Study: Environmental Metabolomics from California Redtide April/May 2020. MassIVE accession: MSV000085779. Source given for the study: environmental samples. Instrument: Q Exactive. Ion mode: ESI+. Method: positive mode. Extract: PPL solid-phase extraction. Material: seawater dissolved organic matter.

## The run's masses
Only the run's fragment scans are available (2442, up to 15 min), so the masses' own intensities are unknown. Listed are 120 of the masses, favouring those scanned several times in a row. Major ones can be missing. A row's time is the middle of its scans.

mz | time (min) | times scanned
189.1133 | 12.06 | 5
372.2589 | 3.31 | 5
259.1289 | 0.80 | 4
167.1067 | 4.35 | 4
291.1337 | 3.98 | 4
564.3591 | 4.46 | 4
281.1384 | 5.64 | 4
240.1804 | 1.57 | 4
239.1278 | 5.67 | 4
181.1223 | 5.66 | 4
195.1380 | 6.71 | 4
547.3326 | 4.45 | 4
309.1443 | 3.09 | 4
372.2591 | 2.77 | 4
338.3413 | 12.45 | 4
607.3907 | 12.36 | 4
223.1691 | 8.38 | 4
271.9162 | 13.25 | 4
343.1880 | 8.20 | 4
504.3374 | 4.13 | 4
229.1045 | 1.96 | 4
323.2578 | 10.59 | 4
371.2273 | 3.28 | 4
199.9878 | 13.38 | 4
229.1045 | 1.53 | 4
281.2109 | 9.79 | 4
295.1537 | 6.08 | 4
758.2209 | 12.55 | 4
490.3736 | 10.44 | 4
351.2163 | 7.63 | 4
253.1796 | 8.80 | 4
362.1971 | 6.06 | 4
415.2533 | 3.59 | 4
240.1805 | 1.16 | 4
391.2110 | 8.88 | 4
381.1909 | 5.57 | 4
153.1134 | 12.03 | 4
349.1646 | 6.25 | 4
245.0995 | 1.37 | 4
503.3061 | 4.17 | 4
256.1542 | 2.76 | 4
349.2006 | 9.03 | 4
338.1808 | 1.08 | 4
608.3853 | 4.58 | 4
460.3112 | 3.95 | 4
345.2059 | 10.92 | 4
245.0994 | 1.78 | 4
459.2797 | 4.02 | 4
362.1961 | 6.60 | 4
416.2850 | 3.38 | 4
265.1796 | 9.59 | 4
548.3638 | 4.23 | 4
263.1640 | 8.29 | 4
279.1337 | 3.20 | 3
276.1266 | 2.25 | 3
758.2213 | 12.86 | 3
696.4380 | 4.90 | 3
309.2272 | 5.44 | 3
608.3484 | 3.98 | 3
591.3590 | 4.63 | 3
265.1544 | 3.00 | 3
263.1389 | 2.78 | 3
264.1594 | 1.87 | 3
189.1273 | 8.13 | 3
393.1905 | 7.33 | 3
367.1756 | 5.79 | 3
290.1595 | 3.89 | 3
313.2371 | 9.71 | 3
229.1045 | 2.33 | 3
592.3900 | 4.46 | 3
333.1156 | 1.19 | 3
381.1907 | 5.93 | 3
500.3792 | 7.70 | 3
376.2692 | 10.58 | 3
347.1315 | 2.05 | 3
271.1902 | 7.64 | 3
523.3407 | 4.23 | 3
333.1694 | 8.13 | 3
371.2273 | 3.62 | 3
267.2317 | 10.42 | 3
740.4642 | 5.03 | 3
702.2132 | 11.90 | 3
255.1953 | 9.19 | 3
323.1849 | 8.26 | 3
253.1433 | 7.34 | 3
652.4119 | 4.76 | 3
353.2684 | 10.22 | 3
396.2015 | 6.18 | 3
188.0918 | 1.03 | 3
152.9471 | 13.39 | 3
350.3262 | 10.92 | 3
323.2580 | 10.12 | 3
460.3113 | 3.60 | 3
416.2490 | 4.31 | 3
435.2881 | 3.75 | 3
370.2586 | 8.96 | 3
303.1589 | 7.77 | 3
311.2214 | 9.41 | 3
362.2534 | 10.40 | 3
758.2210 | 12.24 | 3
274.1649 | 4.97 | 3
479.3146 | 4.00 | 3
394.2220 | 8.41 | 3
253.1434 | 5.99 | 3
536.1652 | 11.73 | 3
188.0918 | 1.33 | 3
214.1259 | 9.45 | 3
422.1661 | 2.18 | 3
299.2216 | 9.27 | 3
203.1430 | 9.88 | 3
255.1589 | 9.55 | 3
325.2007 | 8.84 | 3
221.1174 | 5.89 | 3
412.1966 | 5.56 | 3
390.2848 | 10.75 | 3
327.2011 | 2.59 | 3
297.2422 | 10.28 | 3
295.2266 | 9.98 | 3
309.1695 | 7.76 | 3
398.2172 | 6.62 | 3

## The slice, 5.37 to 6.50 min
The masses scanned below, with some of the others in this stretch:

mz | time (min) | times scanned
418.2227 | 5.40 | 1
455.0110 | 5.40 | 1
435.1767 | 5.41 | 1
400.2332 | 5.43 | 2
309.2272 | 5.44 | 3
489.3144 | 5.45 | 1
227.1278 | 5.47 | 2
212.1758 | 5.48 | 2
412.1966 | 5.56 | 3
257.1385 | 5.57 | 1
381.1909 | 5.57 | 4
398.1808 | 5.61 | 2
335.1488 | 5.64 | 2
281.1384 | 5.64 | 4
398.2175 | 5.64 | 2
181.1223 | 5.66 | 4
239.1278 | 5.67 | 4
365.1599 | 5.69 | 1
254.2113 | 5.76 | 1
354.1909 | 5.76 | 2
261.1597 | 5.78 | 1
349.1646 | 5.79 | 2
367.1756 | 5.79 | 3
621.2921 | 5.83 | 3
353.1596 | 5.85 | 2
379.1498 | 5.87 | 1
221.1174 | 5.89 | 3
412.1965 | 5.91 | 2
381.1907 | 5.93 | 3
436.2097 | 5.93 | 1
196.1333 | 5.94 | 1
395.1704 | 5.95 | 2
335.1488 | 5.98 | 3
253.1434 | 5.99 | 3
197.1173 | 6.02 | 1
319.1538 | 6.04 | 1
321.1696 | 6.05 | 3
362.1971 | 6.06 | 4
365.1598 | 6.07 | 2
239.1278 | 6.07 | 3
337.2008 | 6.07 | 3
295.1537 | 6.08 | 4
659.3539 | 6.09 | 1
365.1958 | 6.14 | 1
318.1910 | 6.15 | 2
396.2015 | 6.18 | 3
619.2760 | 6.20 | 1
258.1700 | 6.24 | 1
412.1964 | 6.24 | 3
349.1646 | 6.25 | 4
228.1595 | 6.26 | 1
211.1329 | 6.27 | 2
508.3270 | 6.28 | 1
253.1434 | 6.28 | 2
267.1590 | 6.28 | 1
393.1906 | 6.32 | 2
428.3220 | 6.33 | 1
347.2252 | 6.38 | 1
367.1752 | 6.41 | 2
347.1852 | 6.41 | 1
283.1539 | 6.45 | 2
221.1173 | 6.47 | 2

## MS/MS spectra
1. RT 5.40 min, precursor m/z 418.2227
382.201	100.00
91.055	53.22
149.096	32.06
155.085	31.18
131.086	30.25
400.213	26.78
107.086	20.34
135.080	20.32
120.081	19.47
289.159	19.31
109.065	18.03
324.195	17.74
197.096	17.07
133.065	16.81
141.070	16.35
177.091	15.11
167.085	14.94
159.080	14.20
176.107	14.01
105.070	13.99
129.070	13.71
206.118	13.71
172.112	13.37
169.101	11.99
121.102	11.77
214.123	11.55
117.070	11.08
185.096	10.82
The ion is C23H32NO6+. Confidence 0.99.
Fragment ions:
91.055: C7H7+
105.070: C8H9+
107.086: C8H11+
109.065: C7H9O+
117.070: C9H9+
120.081: C8H10N+
129.070: C10H9+
131.086: C10H11+
133.065: C9H9O+
141.070: C11H9+
149.096: C10H13O+
155.085: C12H11+
159.080: C11H11O+
169.101: C13H13+
172.112: C12H14N+
176.107: C11H14NO+
177.091: C11H13O2+
185.096: C13H13O+
197.096: C14H13O+
206.118: C12H16NO2+
214.123: C14H16NO+
289.159: C21H21O+
324.195: C18H28O5+•
400.213: C23H30NO5+ (H2O lost)

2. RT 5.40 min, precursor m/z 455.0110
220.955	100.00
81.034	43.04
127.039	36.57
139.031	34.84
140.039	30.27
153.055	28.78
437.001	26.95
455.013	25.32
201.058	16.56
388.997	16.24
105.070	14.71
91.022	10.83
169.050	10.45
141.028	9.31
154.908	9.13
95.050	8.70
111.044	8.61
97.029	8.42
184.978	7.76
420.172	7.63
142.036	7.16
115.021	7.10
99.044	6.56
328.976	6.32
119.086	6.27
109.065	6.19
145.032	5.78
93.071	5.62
Fragments with one fitting formula: 153.055 C8H9O3+, 127.039 C6H7O3+, 119.086 C9H11+, 111.044 C6H7O2+, 109.065 C7H9O+, 105.070 C8H9+, 99.044 C5H7O2+, 97.029 C5H5O2+, 95.050 C6H7O+, 93.071 C7H9+, 81.034 C5H5O+.

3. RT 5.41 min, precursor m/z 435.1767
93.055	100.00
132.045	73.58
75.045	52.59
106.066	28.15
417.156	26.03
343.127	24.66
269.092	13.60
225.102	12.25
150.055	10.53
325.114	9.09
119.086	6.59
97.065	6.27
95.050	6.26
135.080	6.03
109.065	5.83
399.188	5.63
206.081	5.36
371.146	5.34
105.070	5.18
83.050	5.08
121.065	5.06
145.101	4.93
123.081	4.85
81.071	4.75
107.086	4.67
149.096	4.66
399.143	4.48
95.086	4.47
Ion C21H27N2O8+, likely [M+H]+ of C21H26N2O8; structure open. Confidence 0.82. Class: Benzene and substituted derivatives.
Fragment ions:
75.045: C3H7O2+
81.071: C6H9+
83.050: C5H7O+
93.055: C3H9O3+
95.050: C6H7O+
95.086: C7H11+
97.065: C6H9O+
105.070: C8H9+
106.066: C7H8N+
107.086: C8H11+
109.065: C7H9O+
119.086: C9H11+
121.065: C8H9O+
132.045: C8H6NO+
149.096: C10H13O+
150.055: C8H8NO2+
225.102: C14H13N2O+
343.127: C15H21NO8+•
371.146: C16H23N2O8+ (C5H4 lost)
Chance of each structure for C21H26N2O8 [M+H]+:
0.20 O=C(Nc1ccc(Cc2ccc(NC(=O)OCC(O)CO)cc2)cc1)OCC(O)CO (in silico)
0.03 O=C(Nc1ccc(Cc2ccc(NC(=O)OC(CO)CO)cc2)cc1)OC(CO)CO
0.77 none of these

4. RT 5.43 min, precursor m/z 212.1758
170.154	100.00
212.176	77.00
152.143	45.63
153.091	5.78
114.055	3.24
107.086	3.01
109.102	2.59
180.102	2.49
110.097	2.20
Ion C11H22N3O+, likely [M+H]+ of C11H21N3O; structure open. Confidence 0.81.
Fragment ions:
152.143: C10H18N+ (CH4N2O lost)
170.154: C10H20NO+ (CH2N2 lost)
212.176: precursor

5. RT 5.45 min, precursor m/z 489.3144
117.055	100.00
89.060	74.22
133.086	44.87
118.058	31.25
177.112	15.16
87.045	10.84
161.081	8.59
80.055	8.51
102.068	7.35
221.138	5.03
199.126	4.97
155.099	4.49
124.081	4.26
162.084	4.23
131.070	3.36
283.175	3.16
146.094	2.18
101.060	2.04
Fragments with one fitting formula: 117.055 C5H9O3+, 89.060 C4H9O2+, 87.045 C4H7O2+. Commonly read as 89.060 (polyethylene glycol unit), though other structures fit.

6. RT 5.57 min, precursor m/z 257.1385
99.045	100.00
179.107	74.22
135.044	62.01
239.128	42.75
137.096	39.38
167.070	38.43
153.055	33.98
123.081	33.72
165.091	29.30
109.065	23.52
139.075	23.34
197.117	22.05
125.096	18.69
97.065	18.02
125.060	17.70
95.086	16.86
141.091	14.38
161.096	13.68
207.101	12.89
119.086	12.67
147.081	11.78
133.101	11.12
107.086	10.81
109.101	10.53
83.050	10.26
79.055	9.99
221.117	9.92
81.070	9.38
Ion C13H21O5+, likely [M+H]+ of C13H20O5; structure open. Confidence 0.85.
Fragment ions:
79.055: C6H7+ (C7H14O5 lost)
81.070: C6H9+ (C7H12O5 lost)
83.050: C5H7O+ (C8H14O4 lost)
95.086: C7H11+ (C6H10O5 lost)
97.065: C6H9O+ (C7H12O4 lost)
99.045: C5H7O2+ (C8H14O3 lost)
107.086: C8H11+ (C5H10O5 lost)
109.065: C7H9O+ (C6H12O4 lost)
109.101: C8H13+ (C5H8O5 lost)
119.086: C9H11+ (C4H10O5 lost)
125.060: C7H9O2+ (C6H12O3 lost)
125.096: C8H13O+ (C5H8O4 lost)
135.044: C8H7O2+
137.096: C9H13O+ (C4H8O4 lost)
139.075: C8H11O2+ (C5H10O3 lost)
141.091: C8H13O2+ (C5H8O3 lost)
147.081: C10H11O+
153.055: C8H9O3+ (C5H12O2 lost)
161.096: C11H13O+
165.091: C10H13O2+ (C3H8O3 lost)
167.070: C9H11O3+ (C4H10O2 lost)
179.107: C11H15O2+ (C2H6O3 lost)
207.101: C12H15O3+
221.117: C13H17O3+ (2 H2O lost)

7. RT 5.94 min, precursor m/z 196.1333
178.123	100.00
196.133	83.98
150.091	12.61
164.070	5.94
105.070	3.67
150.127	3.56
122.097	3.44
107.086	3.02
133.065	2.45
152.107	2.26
The ion is C11H18NO2+. Confidence 1.00.
Fragment ions:
150.091: C9H12NO+ (C2H6O lost)
178.123: C11H16NO+ (H2O lost)
196.133: precursor

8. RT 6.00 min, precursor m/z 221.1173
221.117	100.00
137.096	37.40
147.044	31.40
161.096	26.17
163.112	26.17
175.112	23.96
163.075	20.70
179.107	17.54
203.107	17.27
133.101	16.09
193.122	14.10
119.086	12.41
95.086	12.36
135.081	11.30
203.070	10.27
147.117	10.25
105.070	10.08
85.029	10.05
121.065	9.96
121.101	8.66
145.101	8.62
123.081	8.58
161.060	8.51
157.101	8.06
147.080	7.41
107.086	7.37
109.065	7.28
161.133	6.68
The ion is C13H17O3+. Confidence 1.00.
Fragment ions:
85.029: C4H5O2+ (C9H12O lost)
95.086: C7H11+ (C6H6O3 lost)
105.070: C8H9+ (C5H8O3 lost)
107.086: C8H11+ (C5H6O3 lost)
109.065: C7H9O+ (C6H8O2 lost)
119.086: C9H11+ (C4H6O3 lost)
121.065: C8H9O+ (C5H8O2 lost)
137.096: C9H13O+ (C4H4O2 lost)
147.044: C9H7O2+ (C4H10O lost)
147.080: C10H11O+ (C3H6O2 lost)
147.117: C11H15+ (C2H2O3 lost)
157.101: C12H13+ (CH2O2 + H2O lost)
161.060: C10H9O2+ (C3H8O lost)
161.096: C11H13O+ (C2H4O2 lost)
163.075: C10H11O2+ (C3H6O lost)
163.112: C11H15O+ (C2H2O2 lost)
175.112: C12H15O+ (CH2O2 lost)
179.107: C11H15O2+ (C2H2O lost)
193.122: C12H17O2+ (CO lost)
203.107: C13H15O2+ (H2O lost)
221.117: precursor

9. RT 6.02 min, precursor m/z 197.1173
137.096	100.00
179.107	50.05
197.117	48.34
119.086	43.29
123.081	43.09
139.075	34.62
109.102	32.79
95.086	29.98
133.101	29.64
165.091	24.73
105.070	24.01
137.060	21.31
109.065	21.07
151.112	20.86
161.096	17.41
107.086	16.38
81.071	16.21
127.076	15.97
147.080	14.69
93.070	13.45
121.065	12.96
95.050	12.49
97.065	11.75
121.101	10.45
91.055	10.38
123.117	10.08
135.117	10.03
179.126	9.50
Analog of Methyl jasmonate (CCC=CCC1C(=O)CCC1CC(=O)OC); mass difference -28.0313, -C2H4. That gives C11H16O3 ([M+H]+). Treat the relationship as a lead only.
Fragment ions:
81.071: C6H9+ (C5H8O3 lost)
91.055: C7H7+ (C4H10O3 lost)
93.070: C7H9+ (C4H8O3 lost)
95.050: C6H7O+ (C5H10O2 lost)
95.086: C7H11+ (C4H6O3 lost)
97.065: C6H9O+ (C5H8O2 lost)
105.070: C8H9+ (C3H8O3 lost)
107.086: C8H11+ (C3H6O3 lost)
109.065: C7H9O+ (C4H8O2 lost)
109.102: C8H13+ (C3H4O3 lost)
119.086: C9H11+ (C2H6O3 lost)
121.065: C8H9O+ (C3H8O2 lost)
123.117: C9H15+ (C2H2O3 lost)
137.060: C8H9O2+ (C3H8O lost)
137.096: C9H13O+ (C2H4O2 lost)
147.080: C10H11O+
151.112: C10H15O+ (CH2O2 lost)
161.096: C11H13O+ (2 H2O lost)
165.091: C10H13O2+ (CH4O lost)
179.107: C11H15O2+ (H2O lost)
197.117: precursor

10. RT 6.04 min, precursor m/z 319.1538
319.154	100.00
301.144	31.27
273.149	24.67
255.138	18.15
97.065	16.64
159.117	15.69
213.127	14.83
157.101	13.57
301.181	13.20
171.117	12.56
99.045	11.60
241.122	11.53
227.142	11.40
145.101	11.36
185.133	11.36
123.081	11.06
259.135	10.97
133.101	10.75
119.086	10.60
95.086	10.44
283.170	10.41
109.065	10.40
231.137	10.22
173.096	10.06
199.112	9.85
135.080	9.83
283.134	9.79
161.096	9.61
The ion is C18H23O5+. Confidence 1.00.
Fragment ions:
95.086: C7H11+
97.065: C6H9O+
99.045: C5H7O2+
109.065: C7H9O+
119.086: C9H11+
157.101: C12H13+ (C6H10O5 lost)
159.117: C12H15+ (C6H8O5 lost)
161.096: C11H13O+ (C7H10O4 lost)
171.117: C13H15+ (C5H8O5 lost)
173.096: C12H13O+ (C6H10O4 lost)
185.133: C14H17+ (C4H6O5 lost)
199.112: C14H15O+ (C4H8O4 lost)
259.135: C16H19O3+ (C2H4O2 lost)
273.149: C17H21O3+ (CH2O2 lost)
283.134: C18H19O3+ (2 H2O lost)
301.144: C18H21O4+ (H2O lost)
319.154: precursor

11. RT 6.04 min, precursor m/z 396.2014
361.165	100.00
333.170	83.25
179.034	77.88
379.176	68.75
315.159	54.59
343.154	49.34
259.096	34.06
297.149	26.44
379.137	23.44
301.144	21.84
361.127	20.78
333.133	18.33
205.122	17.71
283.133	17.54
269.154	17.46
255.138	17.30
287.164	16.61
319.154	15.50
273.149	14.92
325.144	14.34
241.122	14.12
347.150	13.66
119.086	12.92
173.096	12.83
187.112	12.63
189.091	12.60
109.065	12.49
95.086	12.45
Ion C20H30NO7+, likely [M+NH4]+ of C20H26O7; structure open. Confidence 0.98.
Fragment ions:
95.086: C7H11+
109.065: C7H9O+
119.086: C9H11+
173.096: C12H13O+
179.034: C9H7O4+
187.112: C13H15O+
189.091: C12H13O2+
205.122: C13H17O2+ (C7H13NO5 lost)
283.133: C18H19O3+
287.164: C18H23O3+ (C2H7NO4 lost)
301.144: C18H21O4+
319.154: C18H23O5+ (C2H7NO2 lost)
325.144: C20H21O4+
333.170: C19H25O5+ (CH5NO2 lost)
343.154: C20H23O5+ (2 H2O + NH3 lost)
347.150: C19H23O6+
361.165: C20H25O6+ (H2O + NH3 lost)
379.176: C20H27O7+ (NH3 lost)

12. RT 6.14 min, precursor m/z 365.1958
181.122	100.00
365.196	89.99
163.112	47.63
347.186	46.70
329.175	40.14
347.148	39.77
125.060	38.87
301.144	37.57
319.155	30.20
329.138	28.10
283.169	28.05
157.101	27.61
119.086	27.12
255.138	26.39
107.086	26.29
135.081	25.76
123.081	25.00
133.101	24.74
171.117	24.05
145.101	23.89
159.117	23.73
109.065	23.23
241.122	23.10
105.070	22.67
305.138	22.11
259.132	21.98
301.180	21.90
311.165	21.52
The ion is C20H29O6+. Confidence 1.00.
Fragment ions:
105.070: C8H9+
107.086: C8H11+
109.065: C7H9O+
119.086: C9H11+
125.060: C7H9O2+
157.101: C12H13+
159.117: C12H15+
163.112: C11H15O+
171.117: C13H15+ (C7H14O6 lost)
181.122: C11H17O2+ (C9H12O4 lost)
283.169: C19H23O2+
301.144: C18H21O4+
311.165: C20H23O3+ (3 H2O lost)
319.155: C18H23O5+ (C2H6O lost)
329.175: C20H25O4+ (2 H2O lost)
347.186: C20H27O5+ (H2O lost)
365.196: precursor

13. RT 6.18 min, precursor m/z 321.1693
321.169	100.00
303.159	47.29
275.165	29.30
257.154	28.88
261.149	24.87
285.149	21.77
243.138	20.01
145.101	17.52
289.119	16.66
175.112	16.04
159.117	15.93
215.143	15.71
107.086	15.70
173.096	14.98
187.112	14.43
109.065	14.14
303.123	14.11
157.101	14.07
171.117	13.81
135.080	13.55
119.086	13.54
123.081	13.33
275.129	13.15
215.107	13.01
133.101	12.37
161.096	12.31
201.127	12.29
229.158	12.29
The ion is C18H25O5+. Confidence 1.00.
Fragment ions:
107.086: C8H11+
109.065: C7H9O+
119.086: C9H11+
157.101: C12H13+ (C6H12O5 lost)
159.117: C12H15+ (C6H10O5 lost)
161.096: C11H13O+ (C7H12O4 lost)
171.117: C13H15+ (C5H10O5 lost)
173.096: C12H13O+ (C6H12O4 lost)
175.112: C12H15O+ (C6H10O4 lost)
187.112: C13H15O+ (C5H10O4 lost)
215.107: C14H15O2+ (C4H10O3 lost)
215.143: C15H19O+ (C3H6O4 lost)
243.138: C16H19O2+ (C2H6O3 lost)
257.154: C17H21O2+ (CH2O2 + H2O lost)
261.149: C16H21O3+ (C2H4O2 lost)
275.129: C16H19O4+ (C2H6O lost)
275.165: C17H23O3+ (CH2O2 lost)
285.149: C18H21O3+ (2 H2O lost)
303.159: C18H23O4+ (H2O lost)
321.169: precursor

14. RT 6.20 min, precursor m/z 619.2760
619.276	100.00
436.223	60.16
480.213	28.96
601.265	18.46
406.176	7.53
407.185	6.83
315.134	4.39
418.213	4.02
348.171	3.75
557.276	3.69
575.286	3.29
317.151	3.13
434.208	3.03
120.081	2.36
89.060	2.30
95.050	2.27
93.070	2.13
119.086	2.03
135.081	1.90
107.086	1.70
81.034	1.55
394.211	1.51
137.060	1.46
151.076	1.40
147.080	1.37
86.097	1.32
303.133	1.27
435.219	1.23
Ion C33H39N4O8+, likely [M+H]+ of C33H38N4O8; structure open. Confidence 0.91. Class: Tetrapyrroles and derivatives.
Fragment ions:
315.134: C17H19N2O4+
317.151: C17H21N2O4+
348.171: C21H22N3O2+
406.176: C20H26N2O7+•
407.185: C23H25N3O4+•
418.213: C25H28N3O3+
434.208: C25H28N3O4+ (C8H11NO4 lost)
436.223: C22H32N2O7+•
619.276: precursor

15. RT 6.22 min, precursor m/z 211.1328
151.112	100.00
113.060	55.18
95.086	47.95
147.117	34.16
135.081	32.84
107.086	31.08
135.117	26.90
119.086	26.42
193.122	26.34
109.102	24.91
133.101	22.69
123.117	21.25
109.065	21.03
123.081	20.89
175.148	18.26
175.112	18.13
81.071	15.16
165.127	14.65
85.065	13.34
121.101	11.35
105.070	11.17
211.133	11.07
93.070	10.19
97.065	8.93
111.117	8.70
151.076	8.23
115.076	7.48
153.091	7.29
The ion is C12H19O3+. Confidence 1.00.
Fragment ions:
81.071: C6H9+ (C6H10O3 lost)
85.065: C5H9O+ (C7H10O2 lost)
93.070: C7H9+ (C5H10O3 lost)
95.086: C7H11+ (C5H8O3 lost)
97.065: C6H9O+ (C6H10O2 lost)
105.070: C8H9+ (C4H10O3 lost)
107.086: C8H11+ (C4H8O3 lost)
109.065: C7H9O+ (C5H10O2 lost)
109.102: C8H13+ (C4H6O3 lost)
111.117: C8H15+ (C4H4O3 lost)
113.060: C6H9O2+ (C6H10O lost)
115.076: C6H11O2+ (C6H8O lost)
119.086: C9H11+ (C3H8O3 lost)
123.117: C9H15+ (C3H4O3 lost)
135.117: C10H15+ (C2H4O3 lost)
147.117: C11H15+ (CH2O2 + H2O lost)
151.076: C9H11O2+ (C3H8O lost)
151.112: C10H15O+ (C2H4O2 lost)
153.091: C9H13O2+ (C3H6O lost)
165.127: C11H17O+ (CH2O2 lost)
175.112: C12H15O+ (2 H2O lost)
193.122: C12H17O2+ (H2O lost)
211.133: precursor

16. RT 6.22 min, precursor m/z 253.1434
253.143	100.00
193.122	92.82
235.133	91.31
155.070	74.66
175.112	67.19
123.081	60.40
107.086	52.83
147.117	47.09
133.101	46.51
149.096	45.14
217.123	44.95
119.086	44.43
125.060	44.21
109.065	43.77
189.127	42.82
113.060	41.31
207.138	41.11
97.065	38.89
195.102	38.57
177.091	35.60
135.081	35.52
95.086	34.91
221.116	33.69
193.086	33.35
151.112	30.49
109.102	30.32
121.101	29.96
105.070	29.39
The ion is C14H21O4+. Confidence 0.99.
Fragment ions:
95.086: C7H11+ (C7H10O4 lost)
97.065: C6H9O+ (C8H12O3 lost)
105.070: C8H9+ (C6H12O4 lost)
107.086: C8H11+ (C6H10O4 lost)
109.065: C7H9O+ (C7H12O3 lost)
109.102: C8H13+ (C6H8O4 lost)
113.060: C6H9O2+ (C8H12O2 lost)
119.086: C9H11+ (C5H10O4 lost)
125.060: C7H9O2+ (C7H12O2 lost)
147.117: C11H15+ (C3H6O4 lost)
149.096: C10H13O+ (C4H8O3 lost)
151.112: C10H15O+ (C4H6O3 lost)
155.070: C8H11O3+ (C6H10O lost)
175.112: C12H15O+ (C2H6O3 lost)
177.091: C11H13O2+ (C3H8O2 lost)
189.127: C13H17O+ (CH2O2 + H2O lost)
193.086: C11H13O3+ (C3H8O lost)
193.122: C12H17O2+ (C2H4O2 lost)
195.102: C11H15O3+ (C3H6O lost)
207.138: C13H19O2+ (CH2O2 lost)
217.123: C14H17O2+ (2 H2O lost)
253.143: precursor

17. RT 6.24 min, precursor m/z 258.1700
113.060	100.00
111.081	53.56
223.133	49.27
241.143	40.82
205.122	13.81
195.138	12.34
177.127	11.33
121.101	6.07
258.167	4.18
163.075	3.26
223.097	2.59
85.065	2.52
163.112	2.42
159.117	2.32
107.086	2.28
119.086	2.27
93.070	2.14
Ion C13H24NO4+, likely [M+NH4]+ of C13H20O4; structure open. Confidence 0.99. Class: Lactones.
Fragment ions:
111.081: C7H11O+ (C6H13NO3 lost)
113.060: C6H9O2+ (C7H15NO2 lost)
177.127: C12H17O+
195.138: C12H19O2+ (CH5NO2 lost)
205.122: C13H17O2+ (2 H2O + NH3 lost)
223.133: C13H19O3+ (H2O + NH3 lost)
241.143: C13H21O4+ (NH3 lost)

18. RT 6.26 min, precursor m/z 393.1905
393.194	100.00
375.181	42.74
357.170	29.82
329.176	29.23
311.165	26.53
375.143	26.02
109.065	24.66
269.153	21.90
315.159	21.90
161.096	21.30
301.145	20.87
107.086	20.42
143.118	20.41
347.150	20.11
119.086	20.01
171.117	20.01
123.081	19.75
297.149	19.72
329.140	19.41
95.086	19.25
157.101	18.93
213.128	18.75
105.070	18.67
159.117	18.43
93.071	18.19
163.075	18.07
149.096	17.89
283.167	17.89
Ion C21H29O7+, likely [M+H]+ of C21H28O7; structure open. Confidence 0.87. Class: Prenol lipids.
Fragment ions:
93.071: C7H9+
95.086: C7H11+
105.070: C8H9+
107.086: C8H11+
109.065: C7H9O+
119.086: C9H11+
149.096: C10H13O+
157.101: C12H13+
159.117: C12H15+
161.096: C11H13O+
163.075: C10H11O2+
171.117: C13H15+
213.128: C15H17O+ (C6H12O6 lost)
297.149: C19H21O3+
301.145: C18H21O4+ (C3H8O3 lost)
311.165: C20H23O3+
315.159: C19H23O4+ (C2H6O3 lost)
329.140: C19H21O5+
329.176: C20H25O4+ (CH2O2 + H2O lost)
347.150: C19H23O6+ (C2H6O lost)
357.170: C21H25O5+ (2 H2O lost)
375.181: C21H27O6+ (H2O lost)
393.194: precursor

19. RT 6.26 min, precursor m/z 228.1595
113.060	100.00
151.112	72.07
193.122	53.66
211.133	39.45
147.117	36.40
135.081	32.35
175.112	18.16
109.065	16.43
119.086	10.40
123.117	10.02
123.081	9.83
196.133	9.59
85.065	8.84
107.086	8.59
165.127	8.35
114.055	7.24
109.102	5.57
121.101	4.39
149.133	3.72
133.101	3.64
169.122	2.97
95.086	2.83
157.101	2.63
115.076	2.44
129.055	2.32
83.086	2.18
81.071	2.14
Ion C12H22NO3+, likely [M+NH4]+ of C12H18O3; structure open. Confidence 0.96.
Fragment ions:
85.065: C5H9O+ (C7H13NO2 lost)
107.086: C8H11+ (C4H11NO3 lost)
109.065: C7H9O+ (C5H13NO2 lost)
109.102: C8H13+ (C4H9NO3 lost)
113.060: C6H9O2+ (C6H13NO lost)
119.086: C9H11+
123.117: C9H15+ (C3H7NO3 lost)
147.117: C11H15+
151.112: C10H15O+ (C2H7NO2 lost)
165.127: C11H17O+ (CH5NO2 lost)
175.112: C12H15O+ (2 H2O + NH3 lost)
193.122: C12H17O2+ (H2O + NH3 lost)
196.133: C11H18NO2+ (CH4O lost)
211.133: C12H19O3+ (NH3 lost)

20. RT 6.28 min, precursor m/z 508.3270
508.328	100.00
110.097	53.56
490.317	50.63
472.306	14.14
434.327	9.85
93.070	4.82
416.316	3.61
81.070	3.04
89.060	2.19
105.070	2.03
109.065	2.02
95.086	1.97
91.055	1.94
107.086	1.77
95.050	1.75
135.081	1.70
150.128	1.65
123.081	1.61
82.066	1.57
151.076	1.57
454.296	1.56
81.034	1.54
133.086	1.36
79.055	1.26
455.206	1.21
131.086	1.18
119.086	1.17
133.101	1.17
The ion is C28H46NO7+. Confidence 1.00.
Fragment ions:
81.070: C6H9+
93.070: C7H9+
110.097: C7H12N+
416.316: C26H42NO3+ (C2H4O4 lost)
434.327: C26H44NO4+ (C2H2O3 lost)
472.306: C28H42NO5+ (2 H2O lost)
490.317: C28H44NO6+ (H2O lost)
508.328: precursor

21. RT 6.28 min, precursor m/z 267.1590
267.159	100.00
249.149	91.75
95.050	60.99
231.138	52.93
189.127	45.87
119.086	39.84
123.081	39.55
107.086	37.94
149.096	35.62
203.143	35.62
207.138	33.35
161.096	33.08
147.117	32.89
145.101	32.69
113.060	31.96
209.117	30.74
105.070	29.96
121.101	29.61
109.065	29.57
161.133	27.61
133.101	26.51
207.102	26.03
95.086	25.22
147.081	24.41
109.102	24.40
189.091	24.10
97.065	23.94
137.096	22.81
The ion is C15H23O4+. Confidence 1.00.
Fragment ions:
95.050: C6H7O+ (C9H16O3 lost)
95.086: C7H11+ (C8H12O4 lost)
97.065: C6H9O+ (C9H14O3 lost)
105.070: C8H9+ (C7H14O4 lost)
107.086: C8H11+ (C7H12O4 lost)
109.065: C7H9O+ (C8H14O3 lost)
109.102: C8H13+ (C7H10O4 lost)
113.060: C6H9O2+ (C9H14O2 lost)
119.086: C9H11+ (C6H12O4 lost)
137.096: C9H13O+ (C6H10O3 lost)
147.081: C10H11O+ (C5H12O3 lost)
147.117: C11H15+ (C4H8O4 lost)
149.096: C10H13O+ (C5H10O3 lost)
161.096: C11H13O+ (C4H10O3 lost)
161.133: C12H17+ (C3H6O4 lost)
189.091: C12H13O2+
189.127: C13H17O+ (C2H6O3 lost)
203.143: C14H19O+ (CH2O2 + H2O lost)
207.102: C12H15O3+ (C3H8O lost)
231.138: C15H19O2+ (2 H2O lost)
249.149: C15H21O3+ (H2O lost)
267.159: precursor

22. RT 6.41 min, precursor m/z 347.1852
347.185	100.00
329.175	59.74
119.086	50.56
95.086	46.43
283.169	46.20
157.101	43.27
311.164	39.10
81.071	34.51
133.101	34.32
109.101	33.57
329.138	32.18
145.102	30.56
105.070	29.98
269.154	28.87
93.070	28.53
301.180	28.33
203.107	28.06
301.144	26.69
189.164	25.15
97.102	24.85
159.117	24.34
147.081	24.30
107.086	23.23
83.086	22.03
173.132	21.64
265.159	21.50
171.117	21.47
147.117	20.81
The ion is C20H27O5+. Confidence 1.00.
Fragment ions:
81.071: C6H9+
83.086: C6H11+
93.070: C7H9+
95.086: C7H11+
97.102: C7H13+
105.070: C8H9+
107.086: C8H11+
109.101: C8H13+
119.086: C9H11+
147.081: C10H11O+
147.117: C11H15+
157.101: C12H13+ (C8H14O5 lost)
159.117: C12H15+ (C8H12O5 lost)
171.117: C13H15+ (C7H12O5 lost)
173.132: C13H17+ (C7H10O5 lost)
189.164: C14H21+ (C6H6O5 lost)
203.107: C13H15O2+ (C7H12O3 lost)
265.159: C19H21O+
269.154: C18H21O2+ (C2H6O3 lost)
301.144: C18H21O4+ (C2H6O lost)
301.180: C19H25O3+ (CH2O2 lost)
311.164: C20H23O3+ (2 H2O lost)
329.175: C20H25O4+ (H2O lost)
347.185: precursor

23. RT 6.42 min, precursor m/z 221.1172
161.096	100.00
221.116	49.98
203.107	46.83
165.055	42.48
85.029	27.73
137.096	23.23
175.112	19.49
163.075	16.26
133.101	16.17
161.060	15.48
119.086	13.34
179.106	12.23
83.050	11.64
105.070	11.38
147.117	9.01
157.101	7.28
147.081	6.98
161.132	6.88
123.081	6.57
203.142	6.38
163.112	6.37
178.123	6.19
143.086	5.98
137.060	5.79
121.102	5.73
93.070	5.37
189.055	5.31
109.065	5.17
The ion is C13H17O3+. Confidence 1.00.
Fragment ions:
83.050: C5H7O+ (C8H10O2 lost)
85.029: C4H5O2+ (C9H12O lost)
93.070: C7H9+ (C6H8O3 lost)
105.070: C8H9+ (C5H8O3 lost)
109.065: C7H9O+ (C6H8O2 lost)
119.086: C9H11+ (C4H6O3 lost)
137.060: C8H9O2+ (C5H8O lost)
137.096: C9H13O+ (C4H4O2 lost)
143.086: C11H11+ (C2H6O3 lost)
147.081: C10H11O+ (C3H6O2 lost)
147.117: C11H15+ (C2H2O3 lost)
157.101: C12H13+ (CH2O2 + H2O lost)
161.060: C10H9O2+ (C3H8O lost)
161.096: C11H13O+ (C2H4O2 lost)
163.075: C10H11O2+ (C3H6O lost)
163.112: C11H15O+ (C2H2O2 lost)
165.055: C9H9O3+ (C4H8 lost)
175.112: C12H15O+ (CH2O2 lost)
179.106: C11H15O2+ (C2H2O lost)
203.107: C13H15O2+ (H2O lost)
221.116: precursor
Chance of each structure for C13H16O3 [M+H]+:
0.19 CC(=O)C=CC12OC1(C)C=CC(=O)C2(C)C
0.81 none of these

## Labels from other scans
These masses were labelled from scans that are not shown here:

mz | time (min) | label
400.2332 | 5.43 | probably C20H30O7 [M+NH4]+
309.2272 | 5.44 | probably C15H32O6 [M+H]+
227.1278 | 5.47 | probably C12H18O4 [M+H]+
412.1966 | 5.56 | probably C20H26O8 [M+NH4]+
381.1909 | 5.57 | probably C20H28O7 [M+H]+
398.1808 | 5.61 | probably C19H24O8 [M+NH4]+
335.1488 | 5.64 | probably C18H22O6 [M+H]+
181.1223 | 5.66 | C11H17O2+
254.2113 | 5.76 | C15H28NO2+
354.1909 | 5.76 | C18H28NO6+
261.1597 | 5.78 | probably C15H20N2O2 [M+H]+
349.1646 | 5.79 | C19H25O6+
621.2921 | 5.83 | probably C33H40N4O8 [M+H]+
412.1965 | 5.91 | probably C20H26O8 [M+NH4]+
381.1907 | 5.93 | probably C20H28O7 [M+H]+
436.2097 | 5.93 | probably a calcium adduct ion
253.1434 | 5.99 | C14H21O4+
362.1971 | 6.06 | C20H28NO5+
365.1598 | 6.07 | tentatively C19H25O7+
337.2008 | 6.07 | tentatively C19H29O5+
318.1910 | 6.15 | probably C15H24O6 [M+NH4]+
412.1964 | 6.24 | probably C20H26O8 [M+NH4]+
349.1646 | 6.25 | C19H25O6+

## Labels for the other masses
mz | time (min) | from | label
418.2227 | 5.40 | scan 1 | C23H32NO6+
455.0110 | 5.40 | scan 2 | unknown
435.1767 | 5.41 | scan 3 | probably C21H26N2O8 [M+H]+
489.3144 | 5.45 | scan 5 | unknown
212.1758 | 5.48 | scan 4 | probably C11H21N3O [M+H]+
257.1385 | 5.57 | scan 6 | probably C13H20O5 [M+H]+
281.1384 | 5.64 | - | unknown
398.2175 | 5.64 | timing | probably [M+NH4]+ of the molecule that gives 381.1909 (C20H28O7)
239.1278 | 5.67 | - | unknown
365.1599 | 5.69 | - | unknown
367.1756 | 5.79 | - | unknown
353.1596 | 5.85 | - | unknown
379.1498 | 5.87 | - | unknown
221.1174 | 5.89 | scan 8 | C13H17O3+
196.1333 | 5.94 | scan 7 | C11H18NO2+
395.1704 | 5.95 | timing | probably [M+H]+ of the molecule that gives 412.1965 (C20H26O8)
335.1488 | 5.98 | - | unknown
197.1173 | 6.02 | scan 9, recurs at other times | probably C11H16O3 [M+H]+ (perhaps background, or a peak's tail)
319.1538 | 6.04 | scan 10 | C18H23O5+
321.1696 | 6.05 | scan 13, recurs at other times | C18H25O5+ (perhaps background, or a peak's tail)
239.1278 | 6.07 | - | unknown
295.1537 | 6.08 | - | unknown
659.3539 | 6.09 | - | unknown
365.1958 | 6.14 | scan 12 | C20H29O6+
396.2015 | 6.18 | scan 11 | probably C20H26O7 [M+NH4]+
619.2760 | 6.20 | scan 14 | probably C33H38N4O8 [M+H]+
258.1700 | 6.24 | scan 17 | probably C13H20O4 [M+NH4]+
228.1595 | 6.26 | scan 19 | probably C12H18O3 [M+NH4]+
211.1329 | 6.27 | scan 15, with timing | probably [M+H]+ of the molecule that gives 228.1595 (C12H18O3)
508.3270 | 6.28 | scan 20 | C28H46NO7+
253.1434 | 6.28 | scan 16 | C14H21O4+
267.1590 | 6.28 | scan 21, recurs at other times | C15H23O4+ (perhaps background, or a peak's tail)
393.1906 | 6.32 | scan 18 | probably C21H28O7 [M+H]+
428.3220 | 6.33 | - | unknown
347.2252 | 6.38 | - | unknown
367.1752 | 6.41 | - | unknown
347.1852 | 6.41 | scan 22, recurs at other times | C20H27O5+ (perhaps background, or a peak's tail)
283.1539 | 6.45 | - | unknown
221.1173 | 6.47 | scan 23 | C13H17O3+

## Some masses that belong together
- At 5.57 min, 2 masses probably come from one molecule, C20H28O7: 381.1909 [M+H]+ and 398.2175 [M+NH4]+.
- At 5.91 min, 2 masses probably come from one molecule, C20H26O8: 412.1965 [M+NH4]+ and 395.1704 [M+H]+.
- At 6.26 min, 2 masses probably come from one molecule, C12H18O3: 228.1595 [M+NH4]+ and 211.1329 [M+H]+.